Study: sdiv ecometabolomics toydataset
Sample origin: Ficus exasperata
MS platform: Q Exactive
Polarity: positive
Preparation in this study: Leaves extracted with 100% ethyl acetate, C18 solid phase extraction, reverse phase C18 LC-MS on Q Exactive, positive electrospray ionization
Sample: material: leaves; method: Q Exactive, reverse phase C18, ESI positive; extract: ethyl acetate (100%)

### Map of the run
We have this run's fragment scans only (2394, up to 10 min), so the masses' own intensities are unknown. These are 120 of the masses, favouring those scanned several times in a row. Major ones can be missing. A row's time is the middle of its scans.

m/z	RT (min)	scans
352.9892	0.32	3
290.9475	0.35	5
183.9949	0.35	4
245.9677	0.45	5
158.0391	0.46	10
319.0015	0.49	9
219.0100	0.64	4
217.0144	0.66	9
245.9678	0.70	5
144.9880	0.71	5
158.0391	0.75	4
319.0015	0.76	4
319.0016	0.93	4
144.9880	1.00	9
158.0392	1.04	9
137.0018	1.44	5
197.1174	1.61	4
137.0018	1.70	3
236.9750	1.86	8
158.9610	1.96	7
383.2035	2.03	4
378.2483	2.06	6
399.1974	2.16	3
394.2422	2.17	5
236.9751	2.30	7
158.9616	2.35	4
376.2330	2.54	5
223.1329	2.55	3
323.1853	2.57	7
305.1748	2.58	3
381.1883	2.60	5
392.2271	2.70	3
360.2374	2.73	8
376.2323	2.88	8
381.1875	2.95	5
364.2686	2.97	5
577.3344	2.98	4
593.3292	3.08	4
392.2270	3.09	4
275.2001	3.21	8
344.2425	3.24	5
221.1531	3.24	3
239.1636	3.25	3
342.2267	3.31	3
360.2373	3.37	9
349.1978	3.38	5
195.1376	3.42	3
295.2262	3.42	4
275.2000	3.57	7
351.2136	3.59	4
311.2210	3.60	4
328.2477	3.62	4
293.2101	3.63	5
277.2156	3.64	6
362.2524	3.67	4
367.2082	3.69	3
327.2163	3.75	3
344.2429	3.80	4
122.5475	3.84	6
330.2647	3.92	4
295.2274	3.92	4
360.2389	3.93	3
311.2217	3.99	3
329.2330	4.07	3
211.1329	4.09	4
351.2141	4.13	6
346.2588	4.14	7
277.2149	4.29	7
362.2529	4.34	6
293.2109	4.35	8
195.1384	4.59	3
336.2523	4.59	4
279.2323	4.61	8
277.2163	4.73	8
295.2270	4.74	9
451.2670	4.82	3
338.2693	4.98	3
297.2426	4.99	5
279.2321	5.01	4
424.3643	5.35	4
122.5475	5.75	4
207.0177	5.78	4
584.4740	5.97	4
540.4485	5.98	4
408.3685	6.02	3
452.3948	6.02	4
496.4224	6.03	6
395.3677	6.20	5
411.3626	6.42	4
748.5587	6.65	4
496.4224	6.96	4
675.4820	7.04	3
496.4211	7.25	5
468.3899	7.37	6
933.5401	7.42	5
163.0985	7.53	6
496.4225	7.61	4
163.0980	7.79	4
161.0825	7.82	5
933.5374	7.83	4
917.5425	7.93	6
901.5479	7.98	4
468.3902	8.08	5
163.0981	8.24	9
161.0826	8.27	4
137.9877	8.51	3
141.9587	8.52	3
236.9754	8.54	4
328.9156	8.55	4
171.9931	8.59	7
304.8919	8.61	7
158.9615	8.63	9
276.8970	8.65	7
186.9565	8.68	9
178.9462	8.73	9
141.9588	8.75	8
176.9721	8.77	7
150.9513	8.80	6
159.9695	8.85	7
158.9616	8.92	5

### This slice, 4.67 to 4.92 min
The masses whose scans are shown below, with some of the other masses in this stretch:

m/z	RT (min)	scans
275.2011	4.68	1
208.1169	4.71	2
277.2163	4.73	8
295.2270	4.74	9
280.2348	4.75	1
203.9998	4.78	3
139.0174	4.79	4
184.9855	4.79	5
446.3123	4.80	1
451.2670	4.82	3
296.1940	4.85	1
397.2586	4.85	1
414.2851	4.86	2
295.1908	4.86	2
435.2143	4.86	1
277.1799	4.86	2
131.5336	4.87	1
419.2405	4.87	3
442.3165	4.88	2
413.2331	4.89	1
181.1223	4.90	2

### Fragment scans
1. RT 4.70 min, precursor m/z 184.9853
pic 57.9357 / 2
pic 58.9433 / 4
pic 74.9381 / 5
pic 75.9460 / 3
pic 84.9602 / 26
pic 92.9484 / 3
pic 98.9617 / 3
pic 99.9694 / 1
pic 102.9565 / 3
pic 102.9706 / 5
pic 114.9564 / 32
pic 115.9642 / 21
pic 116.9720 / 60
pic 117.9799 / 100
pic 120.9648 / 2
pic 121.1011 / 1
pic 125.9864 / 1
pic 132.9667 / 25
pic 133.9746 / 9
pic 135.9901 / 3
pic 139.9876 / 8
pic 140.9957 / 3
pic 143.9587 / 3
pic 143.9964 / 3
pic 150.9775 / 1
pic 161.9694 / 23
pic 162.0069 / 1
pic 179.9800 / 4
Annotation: Likely inorganic or metal-containing ion.

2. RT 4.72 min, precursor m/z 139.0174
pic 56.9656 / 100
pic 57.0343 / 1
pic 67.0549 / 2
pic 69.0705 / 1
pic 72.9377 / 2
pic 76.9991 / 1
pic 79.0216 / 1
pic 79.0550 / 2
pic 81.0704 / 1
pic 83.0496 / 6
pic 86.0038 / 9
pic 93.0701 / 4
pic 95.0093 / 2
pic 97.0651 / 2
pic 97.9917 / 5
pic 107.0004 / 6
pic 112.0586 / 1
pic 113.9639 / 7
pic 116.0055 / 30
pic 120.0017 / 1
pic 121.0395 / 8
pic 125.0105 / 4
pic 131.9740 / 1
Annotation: Probably not a sample metabolite as such: calcium adduct ion, CaC4H7N2O+. A better scan would help confirm this.

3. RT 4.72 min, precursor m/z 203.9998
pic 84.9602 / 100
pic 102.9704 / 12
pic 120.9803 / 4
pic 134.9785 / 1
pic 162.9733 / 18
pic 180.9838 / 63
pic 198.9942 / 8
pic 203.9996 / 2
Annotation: Likely inorganic or metal-containing ion.

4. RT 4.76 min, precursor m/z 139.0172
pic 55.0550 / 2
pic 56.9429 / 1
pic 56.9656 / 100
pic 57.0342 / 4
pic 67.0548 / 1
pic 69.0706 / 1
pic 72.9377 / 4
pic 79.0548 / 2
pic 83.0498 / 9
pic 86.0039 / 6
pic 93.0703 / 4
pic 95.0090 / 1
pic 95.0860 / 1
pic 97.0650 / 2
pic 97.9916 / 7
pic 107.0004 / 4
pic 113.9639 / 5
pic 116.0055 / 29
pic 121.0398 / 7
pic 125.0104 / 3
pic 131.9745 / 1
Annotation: Probably not a sample metabolite as such: calcium adduct ion, CaC4H7N2O+.

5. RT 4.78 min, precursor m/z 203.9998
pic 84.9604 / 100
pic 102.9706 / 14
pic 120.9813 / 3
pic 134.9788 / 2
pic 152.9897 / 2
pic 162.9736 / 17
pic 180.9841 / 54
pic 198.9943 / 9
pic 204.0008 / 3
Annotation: Likely inorganic or metal-containing ion.

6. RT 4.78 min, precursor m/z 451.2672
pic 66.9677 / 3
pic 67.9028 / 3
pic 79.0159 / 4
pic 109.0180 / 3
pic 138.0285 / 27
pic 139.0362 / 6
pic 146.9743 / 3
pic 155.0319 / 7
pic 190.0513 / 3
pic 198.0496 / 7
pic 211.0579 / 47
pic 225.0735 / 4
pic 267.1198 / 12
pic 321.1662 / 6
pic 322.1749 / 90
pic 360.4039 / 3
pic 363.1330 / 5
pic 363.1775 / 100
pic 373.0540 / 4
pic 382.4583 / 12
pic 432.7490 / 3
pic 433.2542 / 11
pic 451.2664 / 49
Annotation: Ion C23H40NaO7+, likely [M+Na]+ of C23H40O7; structure open. This ion alone may not settle the call.
Assigned peaks: 451.2664 = C23H40NaO7+ (precursor) | 433.2542 = C23H38NaO6+ (H2O lost) | 363.1775 = C18H28NaO6+ (C5H12O lost) | 321.1662 = C16H26NaO5+ (C7H14O2 lost) | 267.1198 = C12H20NaO5+ (C11H20O2 lost) | 211.0579 = C8H12NaO5+ | 155.0319 = C5H8NaO4+ | 139.0362 = C5H8NaO3+ | 79.0159 = C3H4NaO+

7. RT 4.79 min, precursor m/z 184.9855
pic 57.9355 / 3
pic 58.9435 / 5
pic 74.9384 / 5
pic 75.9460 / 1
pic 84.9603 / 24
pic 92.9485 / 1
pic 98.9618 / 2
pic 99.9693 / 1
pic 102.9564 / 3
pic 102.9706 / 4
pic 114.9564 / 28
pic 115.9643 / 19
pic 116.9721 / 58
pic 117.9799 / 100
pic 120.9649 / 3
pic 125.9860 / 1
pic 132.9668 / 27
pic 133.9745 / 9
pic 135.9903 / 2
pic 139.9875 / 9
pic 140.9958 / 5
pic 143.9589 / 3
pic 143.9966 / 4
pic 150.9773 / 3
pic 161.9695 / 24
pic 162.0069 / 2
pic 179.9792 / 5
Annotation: Likely inorganic or metal-containing ion.

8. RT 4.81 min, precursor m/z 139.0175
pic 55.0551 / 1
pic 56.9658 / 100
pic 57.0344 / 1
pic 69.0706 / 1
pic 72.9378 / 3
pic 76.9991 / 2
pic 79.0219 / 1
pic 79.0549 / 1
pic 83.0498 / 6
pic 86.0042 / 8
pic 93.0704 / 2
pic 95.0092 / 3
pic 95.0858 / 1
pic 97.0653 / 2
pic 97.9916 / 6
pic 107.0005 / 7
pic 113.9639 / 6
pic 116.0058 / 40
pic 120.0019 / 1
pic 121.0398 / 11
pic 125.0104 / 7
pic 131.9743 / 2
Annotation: Probably not a sample metabolite as such: calcium adduct ion, CaC4H7N2O+. A better scan would help confirm this.

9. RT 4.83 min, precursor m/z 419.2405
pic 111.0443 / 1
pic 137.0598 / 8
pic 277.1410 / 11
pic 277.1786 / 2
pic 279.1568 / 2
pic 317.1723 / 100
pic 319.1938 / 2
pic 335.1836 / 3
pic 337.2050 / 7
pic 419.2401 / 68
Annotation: Ion C22H36NaO6+, likely [M+Na]+ of C22H36O6; structure open.
Assigned peaks: 419.2401 = C22H36NaO6+ (precursor) | 337.2050 = C19H29O5+ (C3H7NaO lost) | 137.0598 = C8H9O2+

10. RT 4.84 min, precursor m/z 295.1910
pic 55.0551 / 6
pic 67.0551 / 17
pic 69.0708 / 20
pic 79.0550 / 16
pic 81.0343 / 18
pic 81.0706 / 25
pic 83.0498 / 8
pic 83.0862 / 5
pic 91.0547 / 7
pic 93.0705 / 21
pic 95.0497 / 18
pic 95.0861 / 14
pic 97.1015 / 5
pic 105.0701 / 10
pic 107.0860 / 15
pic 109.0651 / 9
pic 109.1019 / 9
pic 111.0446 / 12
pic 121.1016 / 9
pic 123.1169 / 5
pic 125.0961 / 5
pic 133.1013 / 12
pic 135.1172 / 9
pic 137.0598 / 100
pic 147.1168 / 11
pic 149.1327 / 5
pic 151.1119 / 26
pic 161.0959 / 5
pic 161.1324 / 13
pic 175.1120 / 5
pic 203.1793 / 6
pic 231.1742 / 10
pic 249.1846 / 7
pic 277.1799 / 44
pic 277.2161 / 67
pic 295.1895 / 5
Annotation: Ion formula C17H27O4+; adduct and structure open.
Assigned peaks: 295.1895 = C17H27O4+ (precursor) | 277.1799 = C17H25O3+ (H2O lost) | 249.1846 = C16H25O2+ (CH2O2 lost) | 231.1742 = C16H23O+ (CH2O2 + H2O lost) | 203.1793 = C15H23+ (C2H4O4 lost) | 175.1120 = C12H15O+ (C5H12O3 lost) | 161.1324 = C12H17+ (C5H10O4 lost) | 161.0959 = C11H13O+ (C6H14O3 lost) | 151.1119 = C10H15O+ (C7H12O3 lost) | 149.1327 = C11H17+ (C6H10O4 lost) | 147.1168 = C11H15+ (C6H12O4 lost) | 137.0598 = C8H9O2+ (C9H18O2 lost) | 135.1172 = C10H15+ (C7H12O4 lost) | 133.1013 = C10H13+ (C7H14O4 lost) | 125.0961 = C8H13O+ (C9H14O3 lost) | 123.1169 = C9H15+ (C8H12O4 lost) | 121.1016 = C9H13+ (C8H14O4 lost) | 111.0446 = C6H7O2+ (C11H20O2 lost) | 109.1019 = C8H13+ (C9H14O4 lost) | 109.0651 = C7H9O+ (C10H18O3 lost) | 107.0860 = C8H11+ (C9H16O4 lost) | 105.0701 = C8H9+ (C9H18O4 lost) | 97.1015 = C7H13+ (C10H14O4 lost) | 95.0861 = C7H11+ | 95.0497 = C6H7O+ | 93.0705 = C7H9+ | 91.0547 = C7H7+ | 83.0862 = C6H11+ | 83.0498 = C5H7O+ | 81.0706 = C6H9+ | 81.0343 = C5H5O+ | 79.0550 = C6H7+ | 69.0708 = C5H9+ | 67.0551 = C5H7+ | 55.0551 = C4H7+

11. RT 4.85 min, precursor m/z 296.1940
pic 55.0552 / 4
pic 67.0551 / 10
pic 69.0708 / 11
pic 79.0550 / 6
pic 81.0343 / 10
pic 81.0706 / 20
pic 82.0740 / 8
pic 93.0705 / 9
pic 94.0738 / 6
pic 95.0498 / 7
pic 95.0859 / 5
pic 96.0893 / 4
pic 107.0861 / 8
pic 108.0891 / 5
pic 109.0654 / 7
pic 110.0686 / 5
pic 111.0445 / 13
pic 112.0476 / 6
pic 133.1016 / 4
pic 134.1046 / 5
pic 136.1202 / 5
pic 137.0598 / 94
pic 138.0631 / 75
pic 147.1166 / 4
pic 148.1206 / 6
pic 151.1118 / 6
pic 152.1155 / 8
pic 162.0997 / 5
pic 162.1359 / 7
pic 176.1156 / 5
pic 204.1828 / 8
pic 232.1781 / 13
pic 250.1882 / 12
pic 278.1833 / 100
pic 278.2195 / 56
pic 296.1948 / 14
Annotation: Ion formula probably C17H27O4+. The selected precursor is its M+1 isotope peak.

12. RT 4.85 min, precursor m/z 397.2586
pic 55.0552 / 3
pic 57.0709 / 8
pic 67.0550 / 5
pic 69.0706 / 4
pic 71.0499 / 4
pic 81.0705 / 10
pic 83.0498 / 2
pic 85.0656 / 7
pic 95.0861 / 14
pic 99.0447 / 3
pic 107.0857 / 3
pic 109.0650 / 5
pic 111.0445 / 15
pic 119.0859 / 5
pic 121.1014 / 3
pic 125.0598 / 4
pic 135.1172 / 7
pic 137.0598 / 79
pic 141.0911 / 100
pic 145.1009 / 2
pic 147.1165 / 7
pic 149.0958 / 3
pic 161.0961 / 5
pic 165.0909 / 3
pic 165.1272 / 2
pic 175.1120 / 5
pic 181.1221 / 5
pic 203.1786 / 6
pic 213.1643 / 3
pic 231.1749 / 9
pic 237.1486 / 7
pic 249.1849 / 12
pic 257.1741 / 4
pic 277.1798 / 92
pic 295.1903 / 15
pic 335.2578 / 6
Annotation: Elutes with scan 9, and together they fit one molecule, C22H36O6, as [M+Na]+ there and [M+H]+ here. So this ion is probably C22H37O6+.
Assigned peaks: 335.2578 = C21H35O3+ (CH2O3 lost) | 295.1903 = C17H27O4+ (C5H10O2 lost) | 277.1798 = C17H25O3+ (C5H12O3 lost) | 257.1741 = C14H25O4+ (C8H12O2 lost) | 249.1849 = C16H25O2+ (C6H12O4 lost) | 237.1486 = C14H21O3+ (C8H16O3 lost) | 231.1749 = C16H23O+ (C6H14O5 lost) | 203.1786 = C15H23+ (C7H14O6 lost) | 181.1221 = C11H17O2+ | 175.1120 = C12H15O+ | 161.0961 = C11H13O+ | 147.1165 = C11H15+ | 141.0911 = C8H13O2+ | 137.0598 = C8H9O2+ | 135.1172 = C10H15+ | 125.0598 = C7H9O2+ | 119.0859 = C9H11+ | 111.0445 = C6H7O2+ | 109.0650 = C7H9O+ | 95.0861 = C7H11+ | 85.0656 = C5H9O+ | 81.0705 = C6H9+ | 69.0706 = C5H9+ | 67.0550 = C5H7+ | 57.0709 = C4H9+

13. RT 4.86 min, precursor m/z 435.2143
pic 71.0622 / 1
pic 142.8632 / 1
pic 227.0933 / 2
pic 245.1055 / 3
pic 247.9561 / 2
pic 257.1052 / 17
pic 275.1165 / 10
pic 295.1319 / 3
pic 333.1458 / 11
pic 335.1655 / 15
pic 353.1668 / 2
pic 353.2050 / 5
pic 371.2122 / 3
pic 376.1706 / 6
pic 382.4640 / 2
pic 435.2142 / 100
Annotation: Elutes with scan 9, and the two masses fit one molecule, C22H36O6, as [M+Na]+ there and [M+K]+ here. That would make the ion C22H36KO6+.
Assigned peaks: 435.2142 = C22H36KO6+ (precursor) | 335.1655 = C17H28KO4+ (C5H8O2 lost) | 333.1458 = C17H26KO4+ (C5H10O2 lost) | 295.1319 = C14H24KO4+ (C8H12O2 lost) | 257.1052 = C12H17O6+ (C10H19K lost) | 227.0933 = C11H15O5+

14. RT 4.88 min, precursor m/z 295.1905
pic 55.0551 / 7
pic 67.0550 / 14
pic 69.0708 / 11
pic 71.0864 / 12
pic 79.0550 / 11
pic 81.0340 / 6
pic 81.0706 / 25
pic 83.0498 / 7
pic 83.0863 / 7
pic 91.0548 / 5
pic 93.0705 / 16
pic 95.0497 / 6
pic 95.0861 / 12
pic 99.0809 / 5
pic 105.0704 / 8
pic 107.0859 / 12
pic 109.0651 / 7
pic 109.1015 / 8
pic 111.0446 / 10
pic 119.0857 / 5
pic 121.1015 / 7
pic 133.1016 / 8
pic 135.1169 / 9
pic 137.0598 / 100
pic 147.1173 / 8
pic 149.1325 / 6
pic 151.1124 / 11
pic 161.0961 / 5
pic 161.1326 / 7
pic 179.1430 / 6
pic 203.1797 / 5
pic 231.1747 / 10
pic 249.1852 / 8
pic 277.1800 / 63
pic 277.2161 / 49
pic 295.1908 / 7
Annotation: Ion formula C17H27O4+; adduct and structure open.
Assigned peaks: 295.1908 = C17H27O4+ (precursor) | 277.1800 = C17H25O3+ (H2O lost) | 249.1852 = C16H25O2+ (CH2O2 lost) | 231.1747 = C16H23O+ (CH2O2 + H2O lost) | 203.1797 = C15H23+ (C2H4O4 lost) | 179.1430 = C12H19O+ (C5H8O3 lost) | 161.1326 = C12H17+ (C5H10O4 lost) | 161.0961 = C11H13O+ (C6H14O3 lost) | 151.1124 = C10H15O+ (C7H12O3 lost) | 149.1325 = C11H17+ (C6H10O4 lost) | 147.1173 = C11H15+ (C6H12O4 lost) | 137.0598 = C8H9O2+ (C9H18O2 lost) | 135.1169 = C10H15+ (C7H12O4 lost) | 133.1016 = C10H13+ (C7H14O4 lost) | 121.1015 = C9H13+ (C8H14O4 lost) | 119.0857 = C9H11+ (C8H16O4 lost) | 111.0446 = C6H7O2+ (C11H20O2 lost) | 109.1015 = C8H13+ (C9H14O4 lost) | 109.0651 = C7H9O+ (C10H18O3 lost) | 107.0859 = C8H11+ (C9H16O4 lost) | 105.0704 = C8H9+ (C9H18O4 lost) | 99.0809 = C6H11O+ (C11H16O3 lost) | 95.0861 = C7H11+ | 95.0497 = C6H7O+ | 93.0705 = C7H9+ | 91.0548 = C7H7+ | 83.0863 = C6H11+ | 83.0498 = C5H7O+ | 81.0706 = C6H9+ | 81.0340 = C5H5O+ | 79.0550 = C6H7+ | 71.0864 = C5H11+ | 69.0708 = C5H9+ | 67.0550 = C5H7+ | 55.0551 = C4H7+

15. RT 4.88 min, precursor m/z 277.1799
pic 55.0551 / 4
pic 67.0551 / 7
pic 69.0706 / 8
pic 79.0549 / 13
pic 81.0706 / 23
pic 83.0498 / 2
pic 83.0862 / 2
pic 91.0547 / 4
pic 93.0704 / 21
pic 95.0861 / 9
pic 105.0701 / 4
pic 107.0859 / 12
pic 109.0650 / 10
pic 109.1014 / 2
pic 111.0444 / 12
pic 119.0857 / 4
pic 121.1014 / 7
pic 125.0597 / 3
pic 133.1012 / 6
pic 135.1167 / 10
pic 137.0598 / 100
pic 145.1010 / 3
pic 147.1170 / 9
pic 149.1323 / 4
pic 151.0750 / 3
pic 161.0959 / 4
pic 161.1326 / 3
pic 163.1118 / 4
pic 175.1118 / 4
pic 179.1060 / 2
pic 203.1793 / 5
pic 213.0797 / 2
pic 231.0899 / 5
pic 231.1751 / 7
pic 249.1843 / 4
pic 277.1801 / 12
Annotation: Ion formula C17H25O3+; adduct and structure open. A better scan would help confirm this.
Assigned peaks: 277.1801 = C17H25O3+ (precursor) | 231.1751 = C16H23O+ (CH2O2 lost) | 203.1793 = C15H23+ (C2H2O3 lost) | 175.1118 = C12H15O+ (C5H10O2 lost) | 161.0959 = C11H13O+ (C6H12O2 lost) | 147.1170 = C11H15+ (C6H10O3 lost) | 137.0598 = C8H9O2+ (C9H16O lost) | 135.1167 = C10H15+ (C7H10O3 lost) | 133.1012 = C10H13+ (C7H12O3 lost) | 121.1014 = C9H13+ (C8H12O3 lost) | 119.0857 = C9H11+ (C8H14O3 lost) | 111.0444 = C6H7O2+ (C11H18O lost) | 109.0650 = C7H9O+ (C10H16O2 lost) | 107.0859 = C8H11+ (C9H14O3 lost) | 95.0861 = C7H11+ (C10H14O3 lost) | 93.0704 = C7H9+ (C10H16O3 lost) | 91.0547 = C7H7+ (C10H18O3 lost) | 81.0706 = C6H9+ (C11H16O3 lost) | 79.0549 = C6H7+ (C11H18O3 lost) | 69.0706 = C5H9+ | 67.0551 = C5H7+ | 55.0551 = C4H7+

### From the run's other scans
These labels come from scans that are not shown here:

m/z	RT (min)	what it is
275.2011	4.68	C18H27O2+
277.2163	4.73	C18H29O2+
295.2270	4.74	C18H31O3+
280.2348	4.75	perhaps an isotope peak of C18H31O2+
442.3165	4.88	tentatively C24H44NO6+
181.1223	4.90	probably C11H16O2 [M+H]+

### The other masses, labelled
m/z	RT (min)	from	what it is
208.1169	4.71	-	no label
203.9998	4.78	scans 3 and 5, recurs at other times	probably an inorganic or metal-containing ion (perhaps background, or a peak's tail)
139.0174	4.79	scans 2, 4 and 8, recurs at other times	probably a calcium adduct ion (perhaps background, or a peak's tail)
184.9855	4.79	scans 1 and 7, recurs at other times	probably an inorganic or metal-containing ion (perhaps background, or a peak's tail)
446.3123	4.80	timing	probably [M+NH4]+ of the molecule that gives 451.2670 (C23H40O7)
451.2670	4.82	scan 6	probably C23H40O7 [M+Na]+
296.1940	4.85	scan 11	perhaps an isotope peak of C17H27O4+
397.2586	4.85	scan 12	probably C22H36O6 [M+H]+
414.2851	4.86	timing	probably [M+NH4]+ of the molecule that gives 397.2586 (C22H36O6)
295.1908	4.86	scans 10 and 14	C17H27O4+
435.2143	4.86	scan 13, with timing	probably [M+K]+ of the molecule that gives 397.2586 (C22H36O6)
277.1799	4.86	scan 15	probably C17H25O3+
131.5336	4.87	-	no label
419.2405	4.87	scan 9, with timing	probably [M+Na]+ of the molecule that gives 397.2586 (C22H36O6)
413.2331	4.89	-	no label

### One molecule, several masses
- At 4.82 min, 2 masses probably come from one molecule, C23H40O7: 451.2670 [M+Na]+ and 446.3123 [M+NH4]+.
- At 4.85 min, 4 masses probably come from one molecule, C22H36O6: 397.2586 [M+H]+, 419.2405 [M+Na]+, 414.2851 [M+NH4]+ and 435.2143 [M+K]+.